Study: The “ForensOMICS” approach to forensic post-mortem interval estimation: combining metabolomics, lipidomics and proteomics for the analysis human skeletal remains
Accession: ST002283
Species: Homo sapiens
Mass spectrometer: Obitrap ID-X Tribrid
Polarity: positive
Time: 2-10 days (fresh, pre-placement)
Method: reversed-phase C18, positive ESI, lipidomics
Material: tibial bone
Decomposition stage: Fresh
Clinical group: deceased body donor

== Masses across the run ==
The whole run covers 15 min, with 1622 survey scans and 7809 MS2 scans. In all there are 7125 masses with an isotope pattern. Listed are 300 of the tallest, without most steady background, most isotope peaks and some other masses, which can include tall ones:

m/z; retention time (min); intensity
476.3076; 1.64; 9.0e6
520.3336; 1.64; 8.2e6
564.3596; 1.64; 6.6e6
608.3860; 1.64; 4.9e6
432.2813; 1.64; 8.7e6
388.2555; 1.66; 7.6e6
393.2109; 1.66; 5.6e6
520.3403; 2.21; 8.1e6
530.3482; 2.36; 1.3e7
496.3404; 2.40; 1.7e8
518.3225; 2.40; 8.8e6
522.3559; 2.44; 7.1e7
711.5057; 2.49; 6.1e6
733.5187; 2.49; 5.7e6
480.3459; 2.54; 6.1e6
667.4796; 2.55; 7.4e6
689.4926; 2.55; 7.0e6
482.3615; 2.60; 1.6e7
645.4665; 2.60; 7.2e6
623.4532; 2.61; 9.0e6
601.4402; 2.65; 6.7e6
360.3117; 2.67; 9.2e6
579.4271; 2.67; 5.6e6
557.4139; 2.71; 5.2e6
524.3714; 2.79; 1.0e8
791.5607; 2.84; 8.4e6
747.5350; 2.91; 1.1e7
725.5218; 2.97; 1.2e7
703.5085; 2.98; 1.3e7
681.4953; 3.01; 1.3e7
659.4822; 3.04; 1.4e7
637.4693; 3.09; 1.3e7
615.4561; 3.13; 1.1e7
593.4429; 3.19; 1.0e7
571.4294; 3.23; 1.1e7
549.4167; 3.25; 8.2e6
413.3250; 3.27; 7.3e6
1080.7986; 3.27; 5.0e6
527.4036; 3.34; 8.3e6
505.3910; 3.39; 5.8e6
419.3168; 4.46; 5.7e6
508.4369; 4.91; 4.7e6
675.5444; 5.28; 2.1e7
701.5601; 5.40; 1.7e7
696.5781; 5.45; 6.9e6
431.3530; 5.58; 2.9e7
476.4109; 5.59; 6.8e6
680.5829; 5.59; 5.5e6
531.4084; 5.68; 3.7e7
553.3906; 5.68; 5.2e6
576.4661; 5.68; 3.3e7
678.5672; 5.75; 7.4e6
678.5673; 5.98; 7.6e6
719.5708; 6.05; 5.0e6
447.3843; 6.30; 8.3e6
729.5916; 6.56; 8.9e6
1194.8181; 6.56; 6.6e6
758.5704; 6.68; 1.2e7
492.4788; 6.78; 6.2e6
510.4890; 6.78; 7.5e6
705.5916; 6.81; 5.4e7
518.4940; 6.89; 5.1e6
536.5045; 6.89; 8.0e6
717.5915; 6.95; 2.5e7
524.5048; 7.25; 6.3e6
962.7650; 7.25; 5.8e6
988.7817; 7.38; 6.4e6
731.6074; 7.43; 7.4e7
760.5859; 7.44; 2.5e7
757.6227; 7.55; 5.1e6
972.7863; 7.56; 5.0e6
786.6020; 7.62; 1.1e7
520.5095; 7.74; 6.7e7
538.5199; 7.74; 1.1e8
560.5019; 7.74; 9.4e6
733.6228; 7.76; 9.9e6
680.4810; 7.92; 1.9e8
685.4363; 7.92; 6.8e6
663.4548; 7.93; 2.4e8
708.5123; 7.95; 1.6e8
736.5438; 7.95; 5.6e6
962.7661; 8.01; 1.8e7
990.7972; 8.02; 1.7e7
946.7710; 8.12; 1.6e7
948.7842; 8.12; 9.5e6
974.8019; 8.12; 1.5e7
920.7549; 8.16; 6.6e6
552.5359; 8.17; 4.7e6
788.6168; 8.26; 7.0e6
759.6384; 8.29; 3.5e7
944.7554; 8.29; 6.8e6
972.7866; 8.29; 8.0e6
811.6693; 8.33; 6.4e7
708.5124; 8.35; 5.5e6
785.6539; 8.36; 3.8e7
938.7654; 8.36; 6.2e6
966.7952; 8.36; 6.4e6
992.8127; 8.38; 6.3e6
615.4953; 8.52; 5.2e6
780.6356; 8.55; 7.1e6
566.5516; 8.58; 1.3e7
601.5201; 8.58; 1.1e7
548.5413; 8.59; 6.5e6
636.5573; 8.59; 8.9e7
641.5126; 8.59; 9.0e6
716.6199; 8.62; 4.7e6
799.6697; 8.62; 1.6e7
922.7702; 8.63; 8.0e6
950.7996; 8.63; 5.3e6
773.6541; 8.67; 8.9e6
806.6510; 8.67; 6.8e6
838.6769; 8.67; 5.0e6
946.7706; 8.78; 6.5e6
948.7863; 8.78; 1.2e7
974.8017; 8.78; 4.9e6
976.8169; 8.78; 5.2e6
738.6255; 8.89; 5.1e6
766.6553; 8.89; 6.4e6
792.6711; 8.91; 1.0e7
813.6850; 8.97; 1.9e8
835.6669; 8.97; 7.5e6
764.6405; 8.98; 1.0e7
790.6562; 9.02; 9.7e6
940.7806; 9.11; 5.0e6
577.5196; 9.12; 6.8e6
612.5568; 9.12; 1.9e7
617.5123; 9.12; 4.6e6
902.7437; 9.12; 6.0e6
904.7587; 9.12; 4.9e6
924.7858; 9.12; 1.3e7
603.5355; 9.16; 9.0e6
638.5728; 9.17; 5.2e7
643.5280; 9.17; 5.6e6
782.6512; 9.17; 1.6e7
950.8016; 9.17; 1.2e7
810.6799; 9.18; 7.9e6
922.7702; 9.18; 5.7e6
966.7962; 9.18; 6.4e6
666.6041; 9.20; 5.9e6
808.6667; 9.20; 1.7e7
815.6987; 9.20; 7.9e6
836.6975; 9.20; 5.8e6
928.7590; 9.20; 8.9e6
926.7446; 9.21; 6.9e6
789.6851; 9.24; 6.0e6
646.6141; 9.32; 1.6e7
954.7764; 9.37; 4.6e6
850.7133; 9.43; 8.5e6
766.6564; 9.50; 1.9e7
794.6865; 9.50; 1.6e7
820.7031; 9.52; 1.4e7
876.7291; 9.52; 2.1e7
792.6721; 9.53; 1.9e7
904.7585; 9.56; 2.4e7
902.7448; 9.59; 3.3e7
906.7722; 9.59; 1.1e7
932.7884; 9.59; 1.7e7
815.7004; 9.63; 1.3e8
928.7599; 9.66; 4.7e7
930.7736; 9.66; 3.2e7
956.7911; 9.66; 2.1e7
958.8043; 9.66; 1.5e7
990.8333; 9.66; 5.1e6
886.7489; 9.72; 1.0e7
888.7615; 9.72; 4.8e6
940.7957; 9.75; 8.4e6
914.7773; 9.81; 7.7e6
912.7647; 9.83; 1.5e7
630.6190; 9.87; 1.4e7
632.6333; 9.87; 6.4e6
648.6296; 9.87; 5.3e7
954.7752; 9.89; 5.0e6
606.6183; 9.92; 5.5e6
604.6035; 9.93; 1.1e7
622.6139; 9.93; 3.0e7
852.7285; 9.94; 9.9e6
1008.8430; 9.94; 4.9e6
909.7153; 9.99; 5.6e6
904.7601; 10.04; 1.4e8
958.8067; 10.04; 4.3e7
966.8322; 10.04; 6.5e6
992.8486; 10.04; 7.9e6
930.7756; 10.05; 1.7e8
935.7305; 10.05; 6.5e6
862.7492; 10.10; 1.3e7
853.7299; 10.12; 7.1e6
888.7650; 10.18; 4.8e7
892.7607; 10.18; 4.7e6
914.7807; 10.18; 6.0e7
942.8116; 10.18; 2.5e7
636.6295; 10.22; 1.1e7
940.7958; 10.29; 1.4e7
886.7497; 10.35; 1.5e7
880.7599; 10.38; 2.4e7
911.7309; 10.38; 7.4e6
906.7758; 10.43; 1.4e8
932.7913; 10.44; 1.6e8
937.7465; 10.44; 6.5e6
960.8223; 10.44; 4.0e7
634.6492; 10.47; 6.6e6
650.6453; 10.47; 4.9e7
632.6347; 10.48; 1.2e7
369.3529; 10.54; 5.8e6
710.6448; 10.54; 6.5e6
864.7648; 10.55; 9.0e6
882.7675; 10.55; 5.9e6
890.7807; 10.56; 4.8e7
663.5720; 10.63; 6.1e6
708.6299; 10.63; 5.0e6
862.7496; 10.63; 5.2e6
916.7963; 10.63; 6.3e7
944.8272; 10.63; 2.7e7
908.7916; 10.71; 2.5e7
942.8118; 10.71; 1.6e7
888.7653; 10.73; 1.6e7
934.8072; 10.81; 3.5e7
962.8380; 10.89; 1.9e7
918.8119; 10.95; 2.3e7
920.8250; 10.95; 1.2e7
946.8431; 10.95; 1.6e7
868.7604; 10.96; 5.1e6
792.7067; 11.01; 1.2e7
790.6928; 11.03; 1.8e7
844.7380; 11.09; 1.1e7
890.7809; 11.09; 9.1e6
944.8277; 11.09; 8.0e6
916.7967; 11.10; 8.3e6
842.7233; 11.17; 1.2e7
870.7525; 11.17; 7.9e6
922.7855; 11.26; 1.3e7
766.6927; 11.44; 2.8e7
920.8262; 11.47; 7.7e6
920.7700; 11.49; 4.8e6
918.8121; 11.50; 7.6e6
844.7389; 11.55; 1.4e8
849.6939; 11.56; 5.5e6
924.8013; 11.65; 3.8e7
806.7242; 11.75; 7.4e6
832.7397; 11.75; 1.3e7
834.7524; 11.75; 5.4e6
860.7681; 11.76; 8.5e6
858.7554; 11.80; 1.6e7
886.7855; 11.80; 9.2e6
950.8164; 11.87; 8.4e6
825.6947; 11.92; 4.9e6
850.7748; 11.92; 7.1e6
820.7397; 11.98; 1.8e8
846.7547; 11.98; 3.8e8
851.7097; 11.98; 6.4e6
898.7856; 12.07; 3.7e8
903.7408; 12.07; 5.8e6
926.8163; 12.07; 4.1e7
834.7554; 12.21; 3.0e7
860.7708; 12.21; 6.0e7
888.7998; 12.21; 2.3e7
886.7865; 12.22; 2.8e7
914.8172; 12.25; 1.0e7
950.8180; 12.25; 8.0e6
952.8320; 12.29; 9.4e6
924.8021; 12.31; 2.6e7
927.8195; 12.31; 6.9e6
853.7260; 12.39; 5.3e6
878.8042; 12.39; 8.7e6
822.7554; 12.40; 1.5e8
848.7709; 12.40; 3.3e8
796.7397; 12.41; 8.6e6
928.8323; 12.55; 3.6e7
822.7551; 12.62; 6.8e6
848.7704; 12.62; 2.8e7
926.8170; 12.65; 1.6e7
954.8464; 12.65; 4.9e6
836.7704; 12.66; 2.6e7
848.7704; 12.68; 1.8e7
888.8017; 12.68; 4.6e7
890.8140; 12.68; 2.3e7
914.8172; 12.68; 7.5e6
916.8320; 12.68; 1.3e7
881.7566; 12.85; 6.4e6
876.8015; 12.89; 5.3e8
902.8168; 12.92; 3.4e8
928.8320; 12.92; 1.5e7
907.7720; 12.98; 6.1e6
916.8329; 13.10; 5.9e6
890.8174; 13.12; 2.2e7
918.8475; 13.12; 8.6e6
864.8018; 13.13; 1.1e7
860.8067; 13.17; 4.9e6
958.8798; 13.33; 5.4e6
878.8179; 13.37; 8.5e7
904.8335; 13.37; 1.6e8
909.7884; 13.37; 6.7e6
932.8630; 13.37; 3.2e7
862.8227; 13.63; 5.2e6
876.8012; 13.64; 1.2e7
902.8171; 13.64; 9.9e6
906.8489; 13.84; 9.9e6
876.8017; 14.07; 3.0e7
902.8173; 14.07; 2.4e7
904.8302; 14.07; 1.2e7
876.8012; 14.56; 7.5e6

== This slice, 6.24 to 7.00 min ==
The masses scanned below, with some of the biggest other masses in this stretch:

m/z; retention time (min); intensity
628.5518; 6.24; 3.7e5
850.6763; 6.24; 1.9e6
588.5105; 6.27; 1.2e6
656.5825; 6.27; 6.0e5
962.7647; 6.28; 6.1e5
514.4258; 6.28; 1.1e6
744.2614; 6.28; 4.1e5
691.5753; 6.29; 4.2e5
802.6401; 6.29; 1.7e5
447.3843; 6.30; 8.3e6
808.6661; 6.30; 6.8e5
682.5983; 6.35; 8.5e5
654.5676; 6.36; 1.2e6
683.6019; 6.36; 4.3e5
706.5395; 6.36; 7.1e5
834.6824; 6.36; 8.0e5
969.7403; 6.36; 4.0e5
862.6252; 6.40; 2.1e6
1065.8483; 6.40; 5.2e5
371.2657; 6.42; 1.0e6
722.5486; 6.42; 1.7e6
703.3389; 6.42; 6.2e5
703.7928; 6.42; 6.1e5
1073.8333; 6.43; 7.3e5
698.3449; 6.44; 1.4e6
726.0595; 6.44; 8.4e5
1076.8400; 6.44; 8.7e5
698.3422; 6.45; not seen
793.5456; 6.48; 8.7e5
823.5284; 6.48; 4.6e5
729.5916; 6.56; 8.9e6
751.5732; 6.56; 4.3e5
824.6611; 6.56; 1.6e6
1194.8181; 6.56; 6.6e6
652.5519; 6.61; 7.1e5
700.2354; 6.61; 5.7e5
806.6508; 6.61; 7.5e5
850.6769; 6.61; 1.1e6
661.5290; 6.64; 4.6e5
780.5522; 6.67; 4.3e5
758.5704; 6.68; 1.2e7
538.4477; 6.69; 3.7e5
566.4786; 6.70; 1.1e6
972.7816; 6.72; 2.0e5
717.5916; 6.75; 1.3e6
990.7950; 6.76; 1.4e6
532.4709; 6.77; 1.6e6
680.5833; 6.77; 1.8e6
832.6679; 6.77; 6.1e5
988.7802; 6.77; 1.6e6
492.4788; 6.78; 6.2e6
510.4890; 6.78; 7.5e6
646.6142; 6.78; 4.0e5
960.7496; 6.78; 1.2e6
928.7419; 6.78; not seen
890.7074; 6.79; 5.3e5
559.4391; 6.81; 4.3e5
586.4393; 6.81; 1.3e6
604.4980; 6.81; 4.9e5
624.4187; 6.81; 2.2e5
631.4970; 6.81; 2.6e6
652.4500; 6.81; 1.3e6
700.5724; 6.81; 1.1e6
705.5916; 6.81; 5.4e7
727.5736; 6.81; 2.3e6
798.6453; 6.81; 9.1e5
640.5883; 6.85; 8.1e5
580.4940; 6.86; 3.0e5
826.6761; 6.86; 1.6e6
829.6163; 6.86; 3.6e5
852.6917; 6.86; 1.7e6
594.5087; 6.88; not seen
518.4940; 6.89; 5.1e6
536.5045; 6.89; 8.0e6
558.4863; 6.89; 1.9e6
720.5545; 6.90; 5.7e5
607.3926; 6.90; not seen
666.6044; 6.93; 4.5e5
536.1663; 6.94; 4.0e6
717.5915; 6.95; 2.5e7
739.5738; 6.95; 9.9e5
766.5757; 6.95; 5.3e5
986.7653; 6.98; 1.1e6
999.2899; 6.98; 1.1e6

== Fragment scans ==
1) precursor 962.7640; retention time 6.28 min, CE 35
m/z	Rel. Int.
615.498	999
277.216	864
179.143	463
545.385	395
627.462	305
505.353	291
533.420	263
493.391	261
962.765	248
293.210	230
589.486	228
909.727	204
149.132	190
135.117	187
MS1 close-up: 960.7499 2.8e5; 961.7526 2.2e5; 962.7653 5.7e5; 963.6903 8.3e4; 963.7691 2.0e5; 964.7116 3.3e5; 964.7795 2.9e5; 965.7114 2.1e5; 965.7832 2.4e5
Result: Best ion formula, uncertain: C57H104NO10+.
Peaks: 135.117 C10H15+ | 149.132 C11H17+ | 179.143 C12H19O+ | 277.216 C18H29O2+ | 293.210 C18H29O3+ | 493.391 C33H51NO2+• | 505.353 C30H49O6+ | 533.420 C33H57O5+ | 545.385 C33H53O6+ | 615.498 C39H67O5+ | 909.727 C53H99NO10+• | 962.765 C57H104NO10+ (precursor)

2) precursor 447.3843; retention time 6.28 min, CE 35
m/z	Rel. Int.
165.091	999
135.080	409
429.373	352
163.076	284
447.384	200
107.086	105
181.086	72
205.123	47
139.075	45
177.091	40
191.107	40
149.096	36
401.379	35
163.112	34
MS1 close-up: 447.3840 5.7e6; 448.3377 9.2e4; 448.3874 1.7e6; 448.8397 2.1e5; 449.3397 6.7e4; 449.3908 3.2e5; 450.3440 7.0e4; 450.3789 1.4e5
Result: Tentatively Tocopherylquinone, CC1=C(C)C(=O)C(CCC(C)(O)CCCC(C)CCCC(C)CCCC(C)C)=C(C)C1=O or a related isomer (C29H50O3, [M+H]+). Likely class: Prenol lipids.
Peaks: 107.086 C8H11+ | 135.080 C9H11O+ | 139.075 C8H11O2+ | 163.076 C10H11O2+ | 165.091 C10H13O2+ | 181.086 C10H13O3+ | 205.123 C13H17O2+ | 429.373 C29H49O2+ (loss of H2O) | 447.384 C29H51O3+ (precursor)

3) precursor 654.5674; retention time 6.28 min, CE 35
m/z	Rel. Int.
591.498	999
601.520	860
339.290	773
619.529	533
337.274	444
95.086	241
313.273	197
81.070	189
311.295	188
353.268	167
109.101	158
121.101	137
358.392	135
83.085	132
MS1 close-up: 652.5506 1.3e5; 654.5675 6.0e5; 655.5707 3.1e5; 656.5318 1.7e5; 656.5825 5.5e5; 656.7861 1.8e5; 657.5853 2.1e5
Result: Likely formula C39H72O6 ([M+NH4]+, ion C39H76NO6+).
Peaks: 81.070 C6H9+ | 83.085 C6H11+ | 95.086 C7H11+ | 109.101 C8H13+ | 121.101 C9H13+ | 311.295 C20H39O2+ | 313.273 C19H37O3+ | 337.274 C21H37O3+ | 339.290 C21H39O3+ | 353.268 C21H37O4+ | 591.498 C37H67O5+ | 601.520 C39H69O4+ (loss of 2 H2O + NH3) | 619.529 C39H71O5+ (loss of H2O + NH3)

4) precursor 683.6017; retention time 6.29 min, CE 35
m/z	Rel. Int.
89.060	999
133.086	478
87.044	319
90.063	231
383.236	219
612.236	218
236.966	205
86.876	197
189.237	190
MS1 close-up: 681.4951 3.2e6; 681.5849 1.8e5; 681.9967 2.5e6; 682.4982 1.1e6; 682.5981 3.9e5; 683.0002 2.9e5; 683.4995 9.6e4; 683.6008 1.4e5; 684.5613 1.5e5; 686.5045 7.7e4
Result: Best ion formula, uncertain: C41H80NO6+. What was isolated is the M+1 isotope of that ion. The spectrum may be mixed.

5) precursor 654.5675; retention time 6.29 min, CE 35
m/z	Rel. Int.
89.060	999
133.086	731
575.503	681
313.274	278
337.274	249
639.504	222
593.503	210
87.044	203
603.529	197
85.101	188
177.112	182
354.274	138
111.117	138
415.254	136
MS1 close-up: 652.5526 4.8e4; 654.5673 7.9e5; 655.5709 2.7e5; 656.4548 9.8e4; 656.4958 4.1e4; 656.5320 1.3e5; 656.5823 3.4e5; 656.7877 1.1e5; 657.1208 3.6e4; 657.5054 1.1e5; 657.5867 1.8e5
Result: The ion is C39H76NO6+. Likely class: Glycerolipids. A better scan would help confirm this.
Peaks: 85.101 C6H13+ | 87.044 C4H7O2+ | 111.117 C8H15+ | 313.274 C19H37O3+ | 337.274 C21H37O3+ | 575.503 C37H67O4+ | 593.503 C36H67NO5+•

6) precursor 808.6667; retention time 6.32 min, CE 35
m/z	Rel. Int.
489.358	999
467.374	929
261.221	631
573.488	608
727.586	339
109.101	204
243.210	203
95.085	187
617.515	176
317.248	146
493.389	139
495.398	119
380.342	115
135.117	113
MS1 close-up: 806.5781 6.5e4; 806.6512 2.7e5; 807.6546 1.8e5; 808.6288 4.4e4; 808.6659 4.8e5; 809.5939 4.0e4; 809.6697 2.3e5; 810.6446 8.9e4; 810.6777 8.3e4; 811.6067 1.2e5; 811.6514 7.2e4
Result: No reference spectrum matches. Formula: undetermined. Fragments with one fitting formula: 135.117 C10H15+, 109.101 C8H13+, 95.085 C7H11+.

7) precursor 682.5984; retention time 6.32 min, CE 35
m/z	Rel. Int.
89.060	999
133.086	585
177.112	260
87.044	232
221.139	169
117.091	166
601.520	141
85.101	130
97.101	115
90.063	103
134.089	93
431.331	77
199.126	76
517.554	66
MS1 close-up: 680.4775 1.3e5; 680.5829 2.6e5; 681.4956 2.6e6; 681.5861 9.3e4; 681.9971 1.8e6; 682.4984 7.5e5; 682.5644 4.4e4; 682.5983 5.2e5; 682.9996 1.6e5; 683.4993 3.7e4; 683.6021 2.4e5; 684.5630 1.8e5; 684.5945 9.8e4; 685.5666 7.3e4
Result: Best ion formula, uncertain: C41H80NO6+. The spectrum may be mixed.
Peaks: 85.101 C6H13+ | 87.044 C4H7O2+ | 97.101 C7H13+ | 117.091 C6H13O2+ | 601.520 C39H69O4+

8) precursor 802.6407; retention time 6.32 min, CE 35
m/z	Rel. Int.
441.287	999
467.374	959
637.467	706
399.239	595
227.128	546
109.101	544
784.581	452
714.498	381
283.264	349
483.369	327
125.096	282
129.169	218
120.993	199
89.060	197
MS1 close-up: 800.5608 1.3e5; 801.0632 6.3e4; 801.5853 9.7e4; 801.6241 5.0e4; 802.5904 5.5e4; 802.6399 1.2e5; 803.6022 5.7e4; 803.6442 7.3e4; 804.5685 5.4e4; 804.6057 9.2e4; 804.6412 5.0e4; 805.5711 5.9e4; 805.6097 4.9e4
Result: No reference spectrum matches. Formula: undetermined. Fragments with one fitting formula: 125.096 C8H13O+, 109.101 C8H13+, 89.060 C4H9O2+.

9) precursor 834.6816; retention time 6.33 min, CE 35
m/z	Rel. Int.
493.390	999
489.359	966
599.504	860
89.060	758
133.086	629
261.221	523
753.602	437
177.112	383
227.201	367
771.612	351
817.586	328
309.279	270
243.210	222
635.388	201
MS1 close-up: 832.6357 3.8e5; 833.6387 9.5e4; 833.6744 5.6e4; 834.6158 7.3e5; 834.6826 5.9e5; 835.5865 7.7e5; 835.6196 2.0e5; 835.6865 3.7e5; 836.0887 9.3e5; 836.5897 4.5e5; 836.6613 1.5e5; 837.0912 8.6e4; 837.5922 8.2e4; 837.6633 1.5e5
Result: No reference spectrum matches. Formula: undetermined. Fragments with one fitting formula: 133.086 C6H13O3+, 89.060 C4H9O2+. The spectrum may be mixed.

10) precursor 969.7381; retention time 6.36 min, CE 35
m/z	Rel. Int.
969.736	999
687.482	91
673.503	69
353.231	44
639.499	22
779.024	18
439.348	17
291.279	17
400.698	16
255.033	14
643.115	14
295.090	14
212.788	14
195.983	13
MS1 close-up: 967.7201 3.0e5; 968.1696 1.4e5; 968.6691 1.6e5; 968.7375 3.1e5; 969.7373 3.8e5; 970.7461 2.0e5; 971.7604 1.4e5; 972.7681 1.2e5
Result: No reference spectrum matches. Formula: undetermined.

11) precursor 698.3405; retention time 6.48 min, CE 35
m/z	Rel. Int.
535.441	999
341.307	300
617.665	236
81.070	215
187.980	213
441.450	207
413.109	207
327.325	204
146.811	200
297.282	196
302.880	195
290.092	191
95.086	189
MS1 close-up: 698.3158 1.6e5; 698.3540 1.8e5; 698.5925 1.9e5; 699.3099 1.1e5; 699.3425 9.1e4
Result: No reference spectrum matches. Formula: undetermined. Fragments with one fitting formula: 95.086 C7H11+, 81.070 C6H9+.

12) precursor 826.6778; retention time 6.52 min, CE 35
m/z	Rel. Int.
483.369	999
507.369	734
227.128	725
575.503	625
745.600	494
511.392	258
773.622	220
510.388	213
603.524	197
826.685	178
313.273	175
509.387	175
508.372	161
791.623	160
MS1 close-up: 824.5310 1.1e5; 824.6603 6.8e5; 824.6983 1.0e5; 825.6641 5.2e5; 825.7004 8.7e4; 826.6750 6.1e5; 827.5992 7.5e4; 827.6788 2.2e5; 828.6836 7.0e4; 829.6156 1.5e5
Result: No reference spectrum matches. Formula: undetermined.

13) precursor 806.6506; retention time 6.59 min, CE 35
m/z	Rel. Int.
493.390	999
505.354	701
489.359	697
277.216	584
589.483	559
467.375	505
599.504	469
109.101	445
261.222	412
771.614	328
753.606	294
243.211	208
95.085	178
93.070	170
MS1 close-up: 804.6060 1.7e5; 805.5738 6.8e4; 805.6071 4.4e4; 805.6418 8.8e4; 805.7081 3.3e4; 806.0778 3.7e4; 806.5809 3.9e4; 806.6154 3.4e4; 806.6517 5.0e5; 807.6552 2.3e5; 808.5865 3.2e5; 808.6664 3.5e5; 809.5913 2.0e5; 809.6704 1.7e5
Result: Best ion formula, uncertain: C48H88NO8+.
Peaks: 93.070 C7H9+ | 95.085 C7H11+ | 109.101 C8H13+ | 243.211 C18H27+ | 261.222 C18H29O+ | 277.216 C18H29O2+ | 489.359 C30H49O5+ | 493.390 C30H53O5+ | 505.354 C30H49O6+ | 589.483 C37H65O5+ | 599.504 C39H67O4+ | 771.614 C48H83O7+ (loss of H2O + NH3)

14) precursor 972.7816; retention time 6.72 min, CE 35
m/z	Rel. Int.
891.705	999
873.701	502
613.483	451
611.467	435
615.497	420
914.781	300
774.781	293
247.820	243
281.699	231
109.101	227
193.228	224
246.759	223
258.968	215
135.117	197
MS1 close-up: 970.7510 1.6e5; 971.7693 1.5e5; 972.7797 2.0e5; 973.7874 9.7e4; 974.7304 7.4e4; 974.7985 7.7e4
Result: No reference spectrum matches. Formula: undetermined. Fragments with one fitting formula: 135.117 C10H15+, 109.101 C8H13+.

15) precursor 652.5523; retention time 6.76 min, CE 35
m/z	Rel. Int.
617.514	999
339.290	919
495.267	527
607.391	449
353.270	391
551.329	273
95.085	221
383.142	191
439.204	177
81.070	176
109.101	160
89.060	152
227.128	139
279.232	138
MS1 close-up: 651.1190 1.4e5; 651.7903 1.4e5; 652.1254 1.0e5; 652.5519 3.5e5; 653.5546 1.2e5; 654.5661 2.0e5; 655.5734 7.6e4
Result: Best ion formula, uncertain: C39H74NO6+.
Peaks: 81.070 C6H9+ | 95.085 C7H11+ | 109.101 C8H13+ | 227.128 C12H19O4+ | 279.232 C18H31O2+ | 339.290 C21H39O3+ | 353.270 C21H37O4+ | 617.514 C39H69O5+ (loss of H2O + NH3)

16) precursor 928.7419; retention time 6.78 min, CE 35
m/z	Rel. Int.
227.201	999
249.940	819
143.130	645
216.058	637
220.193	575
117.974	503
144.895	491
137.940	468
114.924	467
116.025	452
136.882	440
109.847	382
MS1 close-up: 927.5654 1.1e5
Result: Best ion formula, uncertain: C60H98NO6+. A better scan would help confirm this.

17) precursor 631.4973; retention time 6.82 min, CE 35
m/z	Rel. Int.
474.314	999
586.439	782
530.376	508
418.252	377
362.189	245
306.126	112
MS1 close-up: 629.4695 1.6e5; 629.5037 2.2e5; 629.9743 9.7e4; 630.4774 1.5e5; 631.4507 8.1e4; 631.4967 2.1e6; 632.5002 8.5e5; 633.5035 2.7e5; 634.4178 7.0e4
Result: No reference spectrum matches. Candidate ion formulas, none certain: C38H68N2O3P+ 0.20. Losses from the precursor: C2H7N to 586.439.

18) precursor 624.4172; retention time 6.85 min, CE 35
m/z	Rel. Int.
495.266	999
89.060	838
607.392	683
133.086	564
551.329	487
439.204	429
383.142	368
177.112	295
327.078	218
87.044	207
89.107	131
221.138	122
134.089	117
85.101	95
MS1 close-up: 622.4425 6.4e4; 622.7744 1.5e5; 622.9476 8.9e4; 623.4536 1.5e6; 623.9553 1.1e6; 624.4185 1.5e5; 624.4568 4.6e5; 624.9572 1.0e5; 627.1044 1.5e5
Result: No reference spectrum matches. Formula: undetermined. Fragments with one fitting formula: 133.086 C6H13O3+, 89.107 C4H13N2+, 89.060 C4H9O2+, 87.044 C4H7O2+, 85.101 C6H13+. The spectrum may be mixed.

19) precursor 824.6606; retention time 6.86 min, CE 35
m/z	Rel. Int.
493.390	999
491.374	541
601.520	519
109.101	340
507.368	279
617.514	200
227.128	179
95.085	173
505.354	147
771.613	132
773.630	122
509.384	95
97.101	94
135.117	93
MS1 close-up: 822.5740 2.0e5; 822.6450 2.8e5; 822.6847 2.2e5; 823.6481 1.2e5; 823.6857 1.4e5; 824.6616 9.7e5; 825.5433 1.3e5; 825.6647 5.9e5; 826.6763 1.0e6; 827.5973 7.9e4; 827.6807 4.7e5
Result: Best ion formula, uncertain: C48H90NO9+.
Peaks: 95.085 C7H11+ | 97.101 C7H13+ | 109.101 C8H13+ | 135.117 C10H15+ | 227.128 C12H19O4+ | 491.374 C30H51O5+ | 493.390 C30H53O5+ | 507.368 C30H51O6+ | 509.384 C30H53O6+ | 601.520 C39H69O4+ | 617.514 C39H69O5+ | 771.613 C48H83O7+ (loss of 2 H2O + NH3)

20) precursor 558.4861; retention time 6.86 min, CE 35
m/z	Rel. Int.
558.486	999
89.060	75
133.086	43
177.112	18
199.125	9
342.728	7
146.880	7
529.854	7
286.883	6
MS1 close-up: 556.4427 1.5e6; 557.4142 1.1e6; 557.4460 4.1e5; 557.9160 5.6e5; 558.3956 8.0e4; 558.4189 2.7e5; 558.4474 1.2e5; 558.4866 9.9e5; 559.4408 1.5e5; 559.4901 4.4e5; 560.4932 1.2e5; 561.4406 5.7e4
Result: Likely the lipid Cer 34:2;O2 (C34H65NO3, [M+Na]+). Another ion of the same compound would help confirm this. The spectrum may be mixed.

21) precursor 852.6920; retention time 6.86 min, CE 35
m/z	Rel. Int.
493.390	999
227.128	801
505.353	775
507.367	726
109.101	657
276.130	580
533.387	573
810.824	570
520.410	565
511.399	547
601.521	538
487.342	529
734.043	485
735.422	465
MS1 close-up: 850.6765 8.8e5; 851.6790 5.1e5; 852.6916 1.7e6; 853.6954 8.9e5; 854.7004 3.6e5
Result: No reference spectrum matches. Formula: undetermined. Fragments with one fitting formula: 109.101 C8H13+.

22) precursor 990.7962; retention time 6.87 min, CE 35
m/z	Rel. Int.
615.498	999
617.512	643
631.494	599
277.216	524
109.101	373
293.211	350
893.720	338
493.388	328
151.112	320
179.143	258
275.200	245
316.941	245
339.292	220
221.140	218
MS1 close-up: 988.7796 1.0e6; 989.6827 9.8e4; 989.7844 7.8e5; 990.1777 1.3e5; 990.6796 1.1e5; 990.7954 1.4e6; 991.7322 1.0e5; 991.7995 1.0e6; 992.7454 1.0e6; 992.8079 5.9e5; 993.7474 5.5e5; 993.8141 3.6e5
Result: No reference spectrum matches. Formula: undetermined. Fragments with one fitting formula: 151.112 C10H15O+, 109.101 C8H13+.

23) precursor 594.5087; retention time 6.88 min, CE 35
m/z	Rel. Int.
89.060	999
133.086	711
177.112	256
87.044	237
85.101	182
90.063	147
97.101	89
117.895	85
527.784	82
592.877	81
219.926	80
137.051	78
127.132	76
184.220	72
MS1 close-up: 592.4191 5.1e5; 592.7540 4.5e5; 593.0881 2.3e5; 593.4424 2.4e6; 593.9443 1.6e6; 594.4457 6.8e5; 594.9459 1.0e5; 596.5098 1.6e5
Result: Likely formula C36H64O5 ([M+NH4]+, ion C36H68NO5+). A better scan would help confirm this.
Peaks: 85.101 C6H13+ | 87.044 C4H7O2+ | 97.101 C7H13+

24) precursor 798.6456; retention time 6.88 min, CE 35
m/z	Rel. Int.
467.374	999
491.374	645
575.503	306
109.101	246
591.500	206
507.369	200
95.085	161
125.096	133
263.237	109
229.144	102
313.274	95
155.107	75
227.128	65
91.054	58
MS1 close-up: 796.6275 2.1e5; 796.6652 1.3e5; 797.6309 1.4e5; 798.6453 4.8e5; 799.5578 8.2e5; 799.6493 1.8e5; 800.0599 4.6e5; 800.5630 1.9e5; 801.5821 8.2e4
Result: Best ion formula, uncertain: C46H88NO9+.
Peaks: 91.054 C7H7+ | 95.085 C7H11+ | 109.101 C8H13+ | 125.096 C8H13O+ | 155.107 C9H15O2+ | 227.128 C12H19O4+ | 229.144 C12H21O4+ | 263.237 C18H31O+ | 313.274 C19H37O3+ | 467.374 C28H51O5+ | 575.503 C37H67O4+ | 591.500 C37H67O5+

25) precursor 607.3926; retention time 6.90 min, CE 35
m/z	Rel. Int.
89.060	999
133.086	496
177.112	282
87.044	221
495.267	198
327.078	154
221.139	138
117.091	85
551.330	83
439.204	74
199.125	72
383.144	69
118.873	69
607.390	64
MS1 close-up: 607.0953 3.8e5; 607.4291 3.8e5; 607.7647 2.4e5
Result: Best ion formula, uncertain: C38H56O4P+.

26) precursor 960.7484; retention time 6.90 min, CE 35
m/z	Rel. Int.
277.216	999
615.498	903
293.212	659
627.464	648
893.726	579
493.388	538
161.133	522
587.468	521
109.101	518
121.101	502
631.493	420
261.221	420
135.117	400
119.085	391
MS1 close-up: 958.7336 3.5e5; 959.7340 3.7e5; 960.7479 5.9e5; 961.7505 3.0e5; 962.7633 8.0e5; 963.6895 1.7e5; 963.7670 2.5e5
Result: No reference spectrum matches. Formula: undetermined. Fragments with one fitting formula: 161.133 C12H17+, 135.117 C10H15+, 121.101 C9H13+, 119.085 C9H11+, 109.101 C8H13+.

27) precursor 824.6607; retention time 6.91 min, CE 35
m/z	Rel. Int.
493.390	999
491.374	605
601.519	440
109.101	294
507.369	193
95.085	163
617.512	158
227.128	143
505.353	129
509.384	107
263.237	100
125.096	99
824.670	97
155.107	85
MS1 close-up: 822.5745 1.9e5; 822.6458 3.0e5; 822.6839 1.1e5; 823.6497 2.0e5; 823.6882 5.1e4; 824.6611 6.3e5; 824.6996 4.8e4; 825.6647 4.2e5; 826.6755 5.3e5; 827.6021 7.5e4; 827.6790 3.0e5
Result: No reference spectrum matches. Formula: undetermined. Fragments with one fitting formula: 155.107 C9H15O2+, 125.096 C8H13O+, 109.101 C8H13+, 95.085 C7H11+.

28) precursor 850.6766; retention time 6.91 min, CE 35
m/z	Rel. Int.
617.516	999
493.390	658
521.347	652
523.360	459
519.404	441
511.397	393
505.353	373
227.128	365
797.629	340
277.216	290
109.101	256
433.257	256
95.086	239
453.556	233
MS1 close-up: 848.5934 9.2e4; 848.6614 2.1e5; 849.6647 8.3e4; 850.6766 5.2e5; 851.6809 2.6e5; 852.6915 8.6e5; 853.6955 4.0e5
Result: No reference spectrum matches. Formula: undetermined. Fragments with one fitting formula: 109.101 C8H13+, 95.086 C7H11+.

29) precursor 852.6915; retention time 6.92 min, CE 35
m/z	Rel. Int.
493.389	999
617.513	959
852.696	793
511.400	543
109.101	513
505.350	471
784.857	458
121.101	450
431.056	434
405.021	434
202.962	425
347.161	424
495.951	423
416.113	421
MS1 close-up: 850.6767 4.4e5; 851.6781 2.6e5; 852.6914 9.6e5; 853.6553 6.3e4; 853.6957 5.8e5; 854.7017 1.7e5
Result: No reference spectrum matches. Formula: undetermined. Fragments with one fitting formula: 121.101 C9H13+, 109.101 C8H13+.

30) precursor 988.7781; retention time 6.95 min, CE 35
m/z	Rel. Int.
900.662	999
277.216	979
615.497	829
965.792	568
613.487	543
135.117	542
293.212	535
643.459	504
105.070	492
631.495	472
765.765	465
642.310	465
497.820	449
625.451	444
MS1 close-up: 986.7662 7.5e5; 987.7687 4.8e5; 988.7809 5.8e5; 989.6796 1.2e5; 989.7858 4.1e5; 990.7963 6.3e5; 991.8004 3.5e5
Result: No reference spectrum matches. Formula: undetermined. Fragments with one fitting formula: 135.117 C10H15+, 105.070 C8H9+.

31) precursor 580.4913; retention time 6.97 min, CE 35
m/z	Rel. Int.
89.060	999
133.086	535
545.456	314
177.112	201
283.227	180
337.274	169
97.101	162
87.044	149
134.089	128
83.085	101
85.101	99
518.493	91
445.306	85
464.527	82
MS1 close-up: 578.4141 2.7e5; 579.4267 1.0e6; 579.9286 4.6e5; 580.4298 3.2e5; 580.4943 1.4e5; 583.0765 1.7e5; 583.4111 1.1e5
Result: Likely formula C35H62O5 ([M+NH4]+, ion C35H66NO5+). The spectrum may be mixed.
Peaks: 83.085 C6H11+ | 85.101 C6H13+ | 87.044 C4H7O2+ | 97.101 C7H13+ | 283.227 C17H31O3+ | 337.274 C21H37O3+ | 518.493 C34H64NO2+ (loss of CH2O3) | 545.456 C35H61O4+ (loss of H2O + NH3)

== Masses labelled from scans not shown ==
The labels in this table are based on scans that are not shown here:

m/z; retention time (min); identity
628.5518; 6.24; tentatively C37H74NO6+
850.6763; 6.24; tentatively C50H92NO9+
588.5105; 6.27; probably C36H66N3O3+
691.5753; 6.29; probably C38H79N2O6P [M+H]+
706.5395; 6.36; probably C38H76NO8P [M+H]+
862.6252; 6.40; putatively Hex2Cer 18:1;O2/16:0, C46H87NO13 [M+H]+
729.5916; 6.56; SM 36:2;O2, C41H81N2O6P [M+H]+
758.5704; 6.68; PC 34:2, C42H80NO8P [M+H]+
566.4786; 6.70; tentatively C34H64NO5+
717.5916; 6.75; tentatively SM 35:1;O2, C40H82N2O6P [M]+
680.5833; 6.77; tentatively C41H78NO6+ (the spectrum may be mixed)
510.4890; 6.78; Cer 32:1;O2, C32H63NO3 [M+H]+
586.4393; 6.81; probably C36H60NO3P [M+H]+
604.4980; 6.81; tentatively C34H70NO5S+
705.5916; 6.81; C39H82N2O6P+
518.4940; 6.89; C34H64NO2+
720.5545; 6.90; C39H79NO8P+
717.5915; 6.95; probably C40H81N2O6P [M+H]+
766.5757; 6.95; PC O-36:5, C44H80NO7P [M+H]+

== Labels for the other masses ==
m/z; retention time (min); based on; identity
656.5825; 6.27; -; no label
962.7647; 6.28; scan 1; tentatively C57H104NO10+
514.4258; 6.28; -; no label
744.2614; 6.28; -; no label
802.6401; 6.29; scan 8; no label
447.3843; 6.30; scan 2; tentatively Tocopherylquinone or an isomer, C29H50O3 [M+H]+
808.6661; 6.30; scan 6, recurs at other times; no label (perhaps background, or a peak's tail)
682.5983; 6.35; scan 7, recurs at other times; tentatively C41H80NO6+ (the spectrum may be mixed) (perhaps background, or a peak's tail)
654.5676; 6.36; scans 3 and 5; probably C39H72O6 [M+NH4]+
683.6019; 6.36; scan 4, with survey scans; probably an isotope peak of 682.5983
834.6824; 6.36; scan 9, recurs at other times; no label (perhaps background, or a peak's tail)
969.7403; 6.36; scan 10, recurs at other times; no label (perhaps background, or a peak's tail)
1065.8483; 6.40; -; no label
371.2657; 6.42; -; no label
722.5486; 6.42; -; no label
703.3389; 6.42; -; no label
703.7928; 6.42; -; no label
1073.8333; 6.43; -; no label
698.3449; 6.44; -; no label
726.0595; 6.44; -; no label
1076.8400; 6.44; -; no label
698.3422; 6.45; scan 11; no label
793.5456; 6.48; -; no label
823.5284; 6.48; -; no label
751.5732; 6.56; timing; probably [M+Na]+ of the molecule that gives 729.5916 (SM 36:2;O2)
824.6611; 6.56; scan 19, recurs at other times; tentatively C48H90NO9+ (perhaps background, or a peak's tail)
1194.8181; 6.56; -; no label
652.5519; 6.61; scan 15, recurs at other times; tentatively C39H74NO6+ (perhaps background, or a peak's tail)
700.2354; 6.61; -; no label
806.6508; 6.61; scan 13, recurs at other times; tentatively C48H88NO8+ (perhaps background, or a peak's tail)
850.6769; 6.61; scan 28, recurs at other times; no label (perhaps background, or a peak's tail)
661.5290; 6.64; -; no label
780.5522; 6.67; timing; probably [M+Na]+ of the molecule that gives 758.5704 (PC 34:2)
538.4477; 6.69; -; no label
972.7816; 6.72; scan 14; no label
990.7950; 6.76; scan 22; no label
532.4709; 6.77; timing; probably [M+Na]+ of the molecule that gives 510.4890 (Cer 32:1;O2)
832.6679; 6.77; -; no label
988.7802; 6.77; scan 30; no label
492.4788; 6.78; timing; probably [M+H-H2O]+ of the molecule that gives 510.4890 (Cer 32:1;O2)
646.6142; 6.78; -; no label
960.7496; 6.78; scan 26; no label
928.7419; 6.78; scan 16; tentatively C60H98NO6+ (not in the survey scan, so doubtful)
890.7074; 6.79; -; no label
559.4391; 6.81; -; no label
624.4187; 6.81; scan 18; no label
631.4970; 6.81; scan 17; no label
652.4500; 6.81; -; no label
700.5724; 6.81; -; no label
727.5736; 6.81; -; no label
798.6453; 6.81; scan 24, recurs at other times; tentatively C46H88NO9+ (perhaps background, or a peak's tail)
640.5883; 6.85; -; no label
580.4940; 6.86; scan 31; probably C35H62O5 [M+NH4]+ (the spectrum may be mixed)
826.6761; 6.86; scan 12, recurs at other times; no label (perhaps background, or a peak's tail)
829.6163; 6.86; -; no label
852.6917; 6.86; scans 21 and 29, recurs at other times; no label (perhaps background, or a peak's tail)
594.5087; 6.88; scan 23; probably C36H64O5 [M+NH4]+ (not in the survey scan, so doubtful)
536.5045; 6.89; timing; probably [M+H]+ of the molecule that gives 558.4863 (likely Cer 34:2;O2)
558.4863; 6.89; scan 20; likely Cer 34:2;O2, C34H65NO3 [M+Na]+ (the spectrum may be mixed)
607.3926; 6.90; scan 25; tentatively C38H56O4P+ (not in the survey scan, so doubtful)
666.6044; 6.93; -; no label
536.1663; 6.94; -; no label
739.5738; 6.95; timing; probably [M+Na]+ of the molecule that gives 717.5915 (C40H81N2O6P)
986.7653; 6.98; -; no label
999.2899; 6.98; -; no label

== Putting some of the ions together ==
- At 6.56 min, 2 masses probably come from one molecule, SM 36:2;O2 (C41H81N2O6P): 729.5916 [M+H]+ and 751.5732 [M+Na]+.
- At 6.68 min, 2 masses probably come from one molecule, PC 34:2 (C42H80NO8P): 758.5704 [M+H]+ and 780.5522 [M+Na]+.
- At 6.78 min, 3 masses probably come from one molecule, Cer 32:1;O2 (C32H63NO3): 510.4890 [M+H]+, 532.4709 [M+Na]+ and 492.4788 [M+H-H2O]+.
- At 6.89 min, 2 masses probably come from one molecule, likely Cer 34:2;O2 (C34H65NO3): 558.4863 [M+Na]+ and 536.5045 [M+H]+.
- At 6.95 min, 2 masses probably come from one molecule, C40H81N2O6P: 717.5915 [M+H]+ and 739.5738 [M+Na]+.